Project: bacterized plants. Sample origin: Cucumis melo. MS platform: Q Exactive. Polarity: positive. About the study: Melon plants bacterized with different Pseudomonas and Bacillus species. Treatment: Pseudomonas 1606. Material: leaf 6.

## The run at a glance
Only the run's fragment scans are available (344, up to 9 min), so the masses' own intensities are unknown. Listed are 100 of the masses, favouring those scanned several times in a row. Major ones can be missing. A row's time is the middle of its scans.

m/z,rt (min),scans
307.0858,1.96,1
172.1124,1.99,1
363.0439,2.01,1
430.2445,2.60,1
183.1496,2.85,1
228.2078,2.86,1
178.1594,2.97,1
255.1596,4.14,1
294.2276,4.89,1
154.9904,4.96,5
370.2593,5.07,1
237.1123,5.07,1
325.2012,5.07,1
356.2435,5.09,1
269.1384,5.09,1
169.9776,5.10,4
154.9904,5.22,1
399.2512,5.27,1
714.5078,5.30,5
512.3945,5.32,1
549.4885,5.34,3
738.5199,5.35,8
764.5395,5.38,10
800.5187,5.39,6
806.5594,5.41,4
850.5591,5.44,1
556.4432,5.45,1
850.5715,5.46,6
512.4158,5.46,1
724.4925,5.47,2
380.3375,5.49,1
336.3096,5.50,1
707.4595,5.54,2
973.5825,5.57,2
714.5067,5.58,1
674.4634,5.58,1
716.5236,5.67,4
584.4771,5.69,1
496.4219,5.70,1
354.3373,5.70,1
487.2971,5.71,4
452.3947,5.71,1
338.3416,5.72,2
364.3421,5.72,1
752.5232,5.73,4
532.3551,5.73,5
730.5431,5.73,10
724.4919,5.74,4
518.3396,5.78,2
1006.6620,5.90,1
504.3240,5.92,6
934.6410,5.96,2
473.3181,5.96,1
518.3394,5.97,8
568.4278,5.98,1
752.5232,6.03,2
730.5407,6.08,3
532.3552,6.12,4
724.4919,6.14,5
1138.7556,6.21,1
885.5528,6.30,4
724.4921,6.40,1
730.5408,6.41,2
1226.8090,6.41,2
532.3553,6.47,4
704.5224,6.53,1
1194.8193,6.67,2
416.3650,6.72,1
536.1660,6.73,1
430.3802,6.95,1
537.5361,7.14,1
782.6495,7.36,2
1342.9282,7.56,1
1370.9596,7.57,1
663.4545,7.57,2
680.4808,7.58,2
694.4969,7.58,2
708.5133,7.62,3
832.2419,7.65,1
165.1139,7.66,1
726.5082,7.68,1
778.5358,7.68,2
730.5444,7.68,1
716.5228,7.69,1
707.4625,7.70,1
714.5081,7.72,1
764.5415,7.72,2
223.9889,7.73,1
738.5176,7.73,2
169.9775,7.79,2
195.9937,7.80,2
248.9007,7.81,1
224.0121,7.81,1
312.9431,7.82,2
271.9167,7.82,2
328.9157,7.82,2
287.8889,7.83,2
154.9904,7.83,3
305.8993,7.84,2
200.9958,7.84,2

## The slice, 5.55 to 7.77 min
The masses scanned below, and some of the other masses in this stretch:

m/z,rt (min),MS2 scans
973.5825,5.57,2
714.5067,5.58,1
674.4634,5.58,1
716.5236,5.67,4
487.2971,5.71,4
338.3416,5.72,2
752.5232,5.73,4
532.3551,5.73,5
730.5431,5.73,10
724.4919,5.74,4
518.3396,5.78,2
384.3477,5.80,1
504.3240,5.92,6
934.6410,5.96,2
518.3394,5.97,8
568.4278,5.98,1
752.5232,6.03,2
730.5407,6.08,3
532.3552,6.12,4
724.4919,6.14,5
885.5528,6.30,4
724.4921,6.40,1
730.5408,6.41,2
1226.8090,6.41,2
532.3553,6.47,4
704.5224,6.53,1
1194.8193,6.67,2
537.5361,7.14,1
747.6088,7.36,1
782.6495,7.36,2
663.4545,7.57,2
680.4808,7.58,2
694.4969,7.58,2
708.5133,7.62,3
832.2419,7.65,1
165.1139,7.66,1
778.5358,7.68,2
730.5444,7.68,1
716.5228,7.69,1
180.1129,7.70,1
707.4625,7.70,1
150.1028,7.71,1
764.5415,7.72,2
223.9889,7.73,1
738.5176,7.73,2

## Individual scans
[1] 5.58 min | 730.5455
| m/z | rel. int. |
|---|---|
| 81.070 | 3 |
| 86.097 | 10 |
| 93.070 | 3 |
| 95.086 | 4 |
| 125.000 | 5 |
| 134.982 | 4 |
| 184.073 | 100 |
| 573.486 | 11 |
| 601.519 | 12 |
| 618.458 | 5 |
Low-mass fragments fit 86.097 C5H12N+. Formula candidates: C38H77NNaO10+ 0.22. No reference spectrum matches.

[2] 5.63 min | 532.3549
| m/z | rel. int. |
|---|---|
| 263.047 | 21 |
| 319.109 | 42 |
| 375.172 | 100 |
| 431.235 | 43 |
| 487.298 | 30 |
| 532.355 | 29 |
Losses from the precursor: C2H7N to 487.298. Formula candidates: C31H51NO4P+ 0.27. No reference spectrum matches.

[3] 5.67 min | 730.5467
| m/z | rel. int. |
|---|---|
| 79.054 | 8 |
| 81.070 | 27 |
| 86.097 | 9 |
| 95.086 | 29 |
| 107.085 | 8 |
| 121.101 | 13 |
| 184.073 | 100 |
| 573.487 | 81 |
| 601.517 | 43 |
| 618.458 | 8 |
Low-mass fragments fit 121.101 C9H13+, 107.085 C8H11+, 95.086 C7H11+, 86.097 C5H12N+, 81.070 C6H9+, 79.054 C6H7+. Formula: undetermined. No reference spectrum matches.

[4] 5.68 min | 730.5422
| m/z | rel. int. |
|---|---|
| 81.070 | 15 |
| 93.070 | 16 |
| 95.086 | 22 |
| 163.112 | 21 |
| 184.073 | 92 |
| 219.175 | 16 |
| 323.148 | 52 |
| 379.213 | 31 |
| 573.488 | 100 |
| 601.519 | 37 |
Level 3: PC 32:2 | C40H76NO8P | [M+H]+. Only the total of carbons and double bonds is known.
Assigned peaks: 81.070: C6H9+; 93.070: C7H9+; 95.086: C7H11+; 163.112: C11H15O+; 184.073: C5H15NO4P+; 219.175: C15H23O+; 573.488: C37H65O4+; 601.519: C39H69O4+

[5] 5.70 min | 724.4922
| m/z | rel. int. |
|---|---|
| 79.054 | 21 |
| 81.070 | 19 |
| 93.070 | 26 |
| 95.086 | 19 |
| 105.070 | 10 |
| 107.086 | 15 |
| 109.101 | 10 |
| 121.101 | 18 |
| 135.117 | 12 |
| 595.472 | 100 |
Best ion formula, uncertain: C40H71NO8P+.
Assigned peaks: 79.054: C6H7+; 81.070: C6H9+; 93.070: C7H9+; 95.086: C7H11+; 105.070: C8H9+; 107.086: C8H11+; 109.101: C8H13+; 121.101: C9H13+; 135.117: C10H15+

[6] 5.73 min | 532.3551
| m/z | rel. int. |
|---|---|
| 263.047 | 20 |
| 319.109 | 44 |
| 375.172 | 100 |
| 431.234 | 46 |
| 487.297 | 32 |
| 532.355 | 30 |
Losses from the precursor: C2H7N to 487.297. Formula candidates: C31H51NO4P+ 0.34. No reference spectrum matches.

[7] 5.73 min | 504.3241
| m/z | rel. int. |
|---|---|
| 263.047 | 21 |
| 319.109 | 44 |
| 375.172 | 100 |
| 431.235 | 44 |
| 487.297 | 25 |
[M+NH4]+ of C29H43O4P; best candidate, uncertain: CC(C)(C)c1cc2c(c(C(C)(C)C)c1)OP(=O)(O)Oc1c(cc(C(C)(C)C)cc1C(C)(C)C)C2.
Assigned peaks: 263.047: C13H12O4P+; 319.109: C17H20O4P+; 375.172: C21H28O4P+; 431.235: C25H36O4P+ (loss of C4H11N); 487.297: C29H44O4P+ (loss of NH3)
Ranked candidates for C29H43O4P [M+NH4]+: CC(C)(C)c1cc2c(c(C(C)(C)C)c1)OP(=O)(O)Oc1c(cc(C(C)(C)C)cc1C(C)(C)C)C2, p=63%; not listed, p=37%

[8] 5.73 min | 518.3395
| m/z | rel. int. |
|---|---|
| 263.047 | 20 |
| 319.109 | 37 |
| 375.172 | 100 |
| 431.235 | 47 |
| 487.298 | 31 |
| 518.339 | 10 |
Losses from the precursor: CH5N to 487.298. Formula candidates: C30H49NO4P+ 0.37. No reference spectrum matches.

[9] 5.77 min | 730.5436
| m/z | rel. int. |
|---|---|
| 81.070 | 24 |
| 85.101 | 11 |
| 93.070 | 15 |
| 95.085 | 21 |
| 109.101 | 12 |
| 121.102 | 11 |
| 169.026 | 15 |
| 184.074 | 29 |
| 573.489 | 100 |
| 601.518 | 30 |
Low-mass fragments fit 121.102 C9H13+, 109.101 C8H13+, 95.085 C7H11+, 93.070 C7H9+, 85.101 C6H13+, 81.070 C6H9+. Formula candidates: C47H72NO5+ 0.09. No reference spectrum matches.

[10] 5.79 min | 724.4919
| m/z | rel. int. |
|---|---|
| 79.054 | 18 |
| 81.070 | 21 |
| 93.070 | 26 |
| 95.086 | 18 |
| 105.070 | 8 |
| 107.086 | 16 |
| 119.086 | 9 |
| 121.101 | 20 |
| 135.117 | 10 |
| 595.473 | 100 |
Best ion formula, uncertain: C40H71NO8P+.
Assigned peaks: 79.054: C6H7+; 81.070: C6H9+; 93.070: C7H9+; 95.086: C7H11+; 105.070: C8H9+; 107.086: C8H11+; 119.086: C9H11+; 121.101: C9H13+; 135.117: C10H15+

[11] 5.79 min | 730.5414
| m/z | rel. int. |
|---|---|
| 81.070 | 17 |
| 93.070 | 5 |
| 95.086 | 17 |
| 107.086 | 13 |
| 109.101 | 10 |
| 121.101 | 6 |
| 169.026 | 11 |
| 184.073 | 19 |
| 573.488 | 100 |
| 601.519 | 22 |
C40H77NO8P+; most likely C40H73O8P as [M+NH4]+. No structure assigned. Likely class: Glycerophospholipids.
Assigned peaks: 81.070: C6H9+; 93.070: C7H9+; 95.086: C7H11+; 107.086: C8H11+; 109.101: C8H13+; 121.101: C9H13+; 169.026: C4H10O5P+; 184.073: C5H15NO4P+; 573.488: C37H65O4+; 601.519: C39H69O4+
Ranked candidates for C40H73O8P [M+NH4]+: CCC=CCC=CCC=CCCCCCCCCCC(=O)OC(COC(=O)CCCCCCCCCCCCCCC)COP(=O)(O)OC, p=10%; CCC=CCC=CCC=CCCCCCCCC(=O)OC(COC(=O)CCCCCCCCCCCCCCC)COP(=O)(O)OCCC (in silico), p=5%; CCC=CCC=CCC=CCCCCCCCC(=O)OC(COC(=O)CCCCCCCCCCCCCCCCC)COP(=O)(O)OC, p=4%; not listed, p=81%

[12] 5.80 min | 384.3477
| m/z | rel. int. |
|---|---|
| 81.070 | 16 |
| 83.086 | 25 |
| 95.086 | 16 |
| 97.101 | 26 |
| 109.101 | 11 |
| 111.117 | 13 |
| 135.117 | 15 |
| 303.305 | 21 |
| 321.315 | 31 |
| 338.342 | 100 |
C23H46NO3+; most likely C23H45NO3 as [M+H]+. No structure assigned.
Assigned peaks: 81.070: C6H9+; 83.086: C6H11+; 95.086: C7H11+; 97.101: C7H13+; 109.101: C8H13+; 111.117: C8H15+; 135.117: C10H15+; 303.305: C22H39+; 321.315: C22H41O+ (loss of CH5NO2); 338.342: C22H44NO+ (loss of CH2O2)
Ranked candidates for C23H45NO3 [M+H]+: 23-amino-23-oxotricosanoic acid, NC(=O)CCCCCCCCCCCCCCCCCCCCCC(=O)O, p=14%; not listed, p=86%

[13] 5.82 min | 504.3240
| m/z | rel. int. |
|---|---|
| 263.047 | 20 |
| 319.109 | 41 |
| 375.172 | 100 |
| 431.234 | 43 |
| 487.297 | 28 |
[M+NH4]+ of C29H43O4P; best candidate, uncertain: CC(C)(C)c1cc2c(c(C(C)(C)C)c1)OP(=O)(O)Oc1c(cc(C(C)(C)C)cc1C(C)(C)C)C2.
Assigned peaks: 263.047: C13H12O4P+; 319.109: C17H20O4P+; 375.172: C21H28O4P+; 431.234: C25H36O4P+ (loss of C4H11N); 487.297: C29H44O4P+ (loss of NH3)
Ranked candidates for C29H43O4P [M+NH4]+: CC(C)(C)c1cc2c(c(C(C)(C)C)c1)OP(=O)(O)Oc1c(cc(C(C)(C)C)cc1C(C)(C)C)C2, p=63%; not listed, p=37%

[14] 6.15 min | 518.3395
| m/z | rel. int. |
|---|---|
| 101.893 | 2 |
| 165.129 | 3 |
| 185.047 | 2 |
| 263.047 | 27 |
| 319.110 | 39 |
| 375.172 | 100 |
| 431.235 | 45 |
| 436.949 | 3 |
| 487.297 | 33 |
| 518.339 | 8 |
Losses from the precursor: CH5N to 487.297. Formula candidates: C30H49NO4P+ 0.30. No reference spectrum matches.

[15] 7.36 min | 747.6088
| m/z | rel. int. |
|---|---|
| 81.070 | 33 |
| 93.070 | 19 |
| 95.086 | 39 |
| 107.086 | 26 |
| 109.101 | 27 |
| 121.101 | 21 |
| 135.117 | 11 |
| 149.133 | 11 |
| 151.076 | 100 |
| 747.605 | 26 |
Low-mass fragments fit 149.133 C11H17+, 135.117 C10H15+, 121.101 C9H13+, 109.101 C8H13+, 107.086 C8H11+, 95.086 C7H11+, 93.070 C7H9+, 81.070 C6H9+. Formula candidates: C53H79O2+ 0.48; C41H83N2O9+ 0.16. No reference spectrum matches.

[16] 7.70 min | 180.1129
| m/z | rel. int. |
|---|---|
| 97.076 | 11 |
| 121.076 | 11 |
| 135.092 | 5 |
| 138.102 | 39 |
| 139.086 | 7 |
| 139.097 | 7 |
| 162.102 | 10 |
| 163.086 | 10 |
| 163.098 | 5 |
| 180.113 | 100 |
C9H14N3O+; most likely C9H13N3O as [M+H]+. No structure assigned.
Assigned peaks: 97.076: C5H9N2+ (loss of C4H5NO); 121.076: C7H9N2+ (loss of C2H5NO); 135.092: C8H11N2+ (loss of CH3NO); 138.102: C7H12N3+ (loss of C2H2O); 139.086: C7H11N2O+ (loss of C2H3N); 162.102: C9H12N3+ (loss of H2O); 163.086: C9H11N2O+ (loss of NH3); 180.113: C9H14N3O+ precursor

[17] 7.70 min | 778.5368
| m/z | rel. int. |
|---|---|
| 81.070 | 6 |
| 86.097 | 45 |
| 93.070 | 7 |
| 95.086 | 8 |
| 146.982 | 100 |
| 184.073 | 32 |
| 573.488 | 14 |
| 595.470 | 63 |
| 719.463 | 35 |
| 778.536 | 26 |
C42H78NNaO8P+; most likely C42H78NO8P as [M+Na]+. No structure assigned. Likely class: Glycerophospholipids.
Assigned peaks: 81.070: C6H9+; 86.097: C5H12N+; 93.070: C7H9+; 95.086: C7H11+; 146.982: C2H5NaO4P+; 719.463: C39H69NaO8P+ (loss of C3H9N); 778.536: C42H78NNaO8P+ precursor

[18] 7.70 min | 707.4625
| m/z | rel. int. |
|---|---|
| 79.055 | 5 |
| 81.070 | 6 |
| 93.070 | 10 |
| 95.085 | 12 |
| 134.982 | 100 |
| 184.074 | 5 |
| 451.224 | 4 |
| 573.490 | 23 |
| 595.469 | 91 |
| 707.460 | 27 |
C38H69NaO8P+; most likely C38H69O8P as [M+Na]+. No structure assigned. Likely class: Glycerophospholipids.
Assigned peaks: 79.055: C6H7+; 81.070: C6H9+; 93.070: C7H9+; 95.085: C7H11+; 134.982: CH5NaO4P+; 451.224: C22H37NaO6P+; 573.490: C37H65O4+; 707.460: C38H69NaO8P+ precursor

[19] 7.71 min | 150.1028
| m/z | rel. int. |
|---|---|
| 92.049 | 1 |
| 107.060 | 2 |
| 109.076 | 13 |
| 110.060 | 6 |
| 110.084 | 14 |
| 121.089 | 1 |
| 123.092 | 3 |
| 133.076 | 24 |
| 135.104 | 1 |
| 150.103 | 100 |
The ion is C8H12N3+.
Assigned peaks: 92.049: C6H6N+ (loss of C2H6N2); 107.060: C6H7N2+ (loss of C2H5N); 109.076: C6H9N2+ (loss of C2H3N); 123.092: C7H11N2+ (loss of HCN); 133.076: C8H9N2+ (loss of NH3); 150.103: C8H12N3+ precursor

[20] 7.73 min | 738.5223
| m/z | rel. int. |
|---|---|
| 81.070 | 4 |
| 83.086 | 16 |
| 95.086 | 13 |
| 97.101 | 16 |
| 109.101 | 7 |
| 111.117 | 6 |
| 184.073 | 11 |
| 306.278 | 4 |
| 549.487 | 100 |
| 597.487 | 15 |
Low-mass fragments fit 111.117 C8H15+, 109.101 C8H13+, 97.101 C7H13+, 95.086 C7H11+, 83.086 C6H11+. Formula candidates: C47H68N3O4+ 0.08. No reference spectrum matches.

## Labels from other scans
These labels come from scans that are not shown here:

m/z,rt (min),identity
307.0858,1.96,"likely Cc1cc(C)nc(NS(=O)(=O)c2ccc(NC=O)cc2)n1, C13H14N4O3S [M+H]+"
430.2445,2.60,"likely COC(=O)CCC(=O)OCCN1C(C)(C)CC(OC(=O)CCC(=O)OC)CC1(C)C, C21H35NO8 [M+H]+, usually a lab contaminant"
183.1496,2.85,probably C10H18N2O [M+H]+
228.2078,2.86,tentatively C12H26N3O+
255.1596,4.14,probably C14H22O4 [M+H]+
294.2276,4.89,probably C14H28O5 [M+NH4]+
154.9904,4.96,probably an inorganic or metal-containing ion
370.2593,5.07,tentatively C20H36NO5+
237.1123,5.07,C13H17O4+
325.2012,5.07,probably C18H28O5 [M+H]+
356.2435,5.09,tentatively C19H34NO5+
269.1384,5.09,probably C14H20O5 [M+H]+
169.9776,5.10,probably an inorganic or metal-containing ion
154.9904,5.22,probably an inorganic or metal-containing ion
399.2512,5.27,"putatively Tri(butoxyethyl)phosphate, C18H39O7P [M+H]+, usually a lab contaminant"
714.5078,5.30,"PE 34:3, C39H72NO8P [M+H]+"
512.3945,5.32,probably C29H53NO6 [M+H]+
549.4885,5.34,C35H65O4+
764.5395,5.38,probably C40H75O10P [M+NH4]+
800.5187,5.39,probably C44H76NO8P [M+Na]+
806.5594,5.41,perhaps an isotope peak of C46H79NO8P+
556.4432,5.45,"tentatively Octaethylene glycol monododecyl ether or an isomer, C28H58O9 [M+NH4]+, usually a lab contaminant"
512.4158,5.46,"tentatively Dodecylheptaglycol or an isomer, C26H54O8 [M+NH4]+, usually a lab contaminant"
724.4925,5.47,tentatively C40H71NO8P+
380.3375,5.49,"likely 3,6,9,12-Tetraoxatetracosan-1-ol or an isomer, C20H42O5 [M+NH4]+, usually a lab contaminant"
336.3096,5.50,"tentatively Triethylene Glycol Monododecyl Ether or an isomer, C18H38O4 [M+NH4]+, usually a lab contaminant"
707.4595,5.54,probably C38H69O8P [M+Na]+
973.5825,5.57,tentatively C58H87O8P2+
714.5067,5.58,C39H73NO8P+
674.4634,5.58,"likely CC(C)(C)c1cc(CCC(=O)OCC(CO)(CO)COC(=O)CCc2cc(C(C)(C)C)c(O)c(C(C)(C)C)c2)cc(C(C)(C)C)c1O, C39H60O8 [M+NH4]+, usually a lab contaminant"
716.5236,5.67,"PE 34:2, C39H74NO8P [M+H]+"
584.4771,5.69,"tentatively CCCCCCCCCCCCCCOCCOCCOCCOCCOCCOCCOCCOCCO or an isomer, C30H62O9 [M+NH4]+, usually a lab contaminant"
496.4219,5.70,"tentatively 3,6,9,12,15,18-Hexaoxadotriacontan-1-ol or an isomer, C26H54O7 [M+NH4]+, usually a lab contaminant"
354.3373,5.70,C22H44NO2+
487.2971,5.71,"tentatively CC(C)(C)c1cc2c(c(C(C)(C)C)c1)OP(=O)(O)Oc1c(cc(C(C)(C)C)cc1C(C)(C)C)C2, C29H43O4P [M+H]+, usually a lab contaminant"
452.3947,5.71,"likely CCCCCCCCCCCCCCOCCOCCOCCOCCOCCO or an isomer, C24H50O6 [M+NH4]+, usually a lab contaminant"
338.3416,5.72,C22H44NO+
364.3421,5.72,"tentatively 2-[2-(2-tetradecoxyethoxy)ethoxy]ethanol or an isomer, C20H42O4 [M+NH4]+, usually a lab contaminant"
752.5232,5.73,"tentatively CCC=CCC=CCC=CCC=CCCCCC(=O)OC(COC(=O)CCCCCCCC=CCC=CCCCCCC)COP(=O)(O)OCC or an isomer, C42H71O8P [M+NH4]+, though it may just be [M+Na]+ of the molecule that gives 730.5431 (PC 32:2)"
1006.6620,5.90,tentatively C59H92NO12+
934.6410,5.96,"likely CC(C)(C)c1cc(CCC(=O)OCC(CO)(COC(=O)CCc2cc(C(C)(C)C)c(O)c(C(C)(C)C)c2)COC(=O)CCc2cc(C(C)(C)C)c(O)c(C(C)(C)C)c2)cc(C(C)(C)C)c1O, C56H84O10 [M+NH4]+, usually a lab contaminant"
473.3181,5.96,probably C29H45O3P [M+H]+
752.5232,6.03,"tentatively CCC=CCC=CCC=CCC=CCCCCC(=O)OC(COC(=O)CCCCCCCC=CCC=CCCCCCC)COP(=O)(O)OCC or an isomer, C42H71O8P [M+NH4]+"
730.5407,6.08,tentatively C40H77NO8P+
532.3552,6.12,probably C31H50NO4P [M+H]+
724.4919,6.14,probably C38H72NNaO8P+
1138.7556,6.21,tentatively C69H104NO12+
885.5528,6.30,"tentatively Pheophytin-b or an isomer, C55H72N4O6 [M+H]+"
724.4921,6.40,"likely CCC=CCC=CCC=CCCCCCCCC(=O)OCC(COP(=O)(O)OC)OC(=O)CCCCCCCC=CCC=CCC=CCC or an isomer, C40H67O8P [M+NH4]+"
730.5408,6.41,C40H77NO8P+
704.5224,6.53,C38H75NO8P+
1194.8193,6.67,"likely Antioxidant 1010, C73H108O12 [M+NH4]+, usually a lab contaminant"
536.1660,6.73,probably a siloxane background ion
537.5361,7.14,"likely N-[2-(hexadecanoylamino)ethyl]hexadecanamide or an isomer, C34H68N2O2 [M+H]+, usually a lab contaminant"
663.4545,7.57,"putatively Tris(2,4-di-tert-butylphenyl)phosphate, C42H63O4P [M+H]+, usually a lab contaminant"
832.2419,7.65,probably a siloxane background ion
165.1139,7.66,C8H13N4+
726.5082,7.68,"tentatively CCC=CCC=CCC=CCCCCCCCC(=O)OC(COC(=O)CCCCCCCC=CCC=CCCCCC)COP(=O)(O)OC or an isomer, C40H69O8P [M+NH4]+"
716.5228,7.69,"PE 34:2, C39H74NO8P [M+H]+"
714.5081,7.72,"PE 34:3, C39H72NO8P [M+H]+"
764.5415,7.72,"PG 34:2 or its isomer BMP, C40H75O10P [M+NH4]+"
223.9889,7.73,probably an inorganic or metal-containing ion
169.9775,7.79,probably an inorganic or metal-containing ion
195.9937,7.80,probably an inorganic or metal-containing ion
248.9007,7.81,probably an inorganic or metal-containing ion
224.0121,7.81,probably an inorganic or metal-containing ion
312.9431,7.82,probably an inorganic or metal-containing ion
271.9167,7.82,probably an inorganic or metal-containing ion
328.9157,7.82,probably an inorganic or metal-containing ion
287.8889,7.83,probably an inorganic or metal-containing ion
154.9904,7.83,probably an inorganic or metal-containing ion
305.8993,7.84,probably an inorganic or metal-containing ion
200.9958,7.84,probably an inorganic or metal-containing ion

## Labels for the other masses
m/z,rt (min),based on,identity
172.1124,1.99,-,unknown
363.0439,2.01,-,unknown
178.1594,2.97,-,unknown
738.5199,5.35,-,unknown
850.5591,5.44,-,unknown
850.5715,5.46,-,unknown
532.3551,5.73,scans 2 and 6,unknown
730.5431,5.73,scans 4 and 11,"PC 32:2, C40H76NO8P [M+H]+"
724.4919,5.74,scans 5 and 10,tentatively C40H71NO8P+
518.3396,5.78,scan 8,unknown
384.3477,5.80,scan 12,probably C23H45NO3 [M+H]+
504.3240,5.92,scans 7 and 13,"tentatively CC(C)(C)c1cc2c(c(C(C)(C)C)c1)OP(=O)(O)Oc1c(cc(C(C)(C)C)cc1C(C)(C)C)C2, C29H43O4P [M+NH4]+, usually a lab contaminant"
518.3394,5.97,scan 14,unknown
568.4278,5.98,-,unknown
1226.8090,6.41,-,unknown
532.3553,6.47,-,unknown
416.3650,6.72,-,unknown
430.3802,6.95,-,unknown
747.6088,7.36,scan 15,unknown
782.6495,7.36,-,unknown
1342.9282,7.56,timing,"probably [2M+NH4]+ of the molecule that gives 663.4545 (putatively Tris(2,4-di-tert-butylphenyl)phosphate), usually a lab contaminant"
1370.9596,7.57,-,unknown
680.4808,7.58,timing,"probably [M+NH4]+ of the molecule that gives 663.4545 (putatively Tris(2,4-di-tert-butylphenyl)phosphate), usually a lab contaminant"
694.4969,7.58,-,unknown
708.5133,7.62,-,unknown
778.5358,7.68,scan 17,probably C42H78NO8P [M+Na]+
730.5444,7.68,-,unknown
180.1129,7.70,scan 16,probably C9H13N3O [M+H]+
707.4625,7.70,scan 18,probably C38H69O8P [M+Na]+
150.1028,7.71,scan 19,C8H12N3+
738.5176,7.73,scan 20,unknown

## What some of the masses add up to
- At 7.57 min, 3 masses probably come from one molecule, putatively Tris(2,4-di-tert-butylphenyl)phosphate (C42H63O4P), usually a lab contaminant: 663.4545 [M+H]+, 680.4808 [M+NH4]+ and 1342.9282 [2M+NH4]+.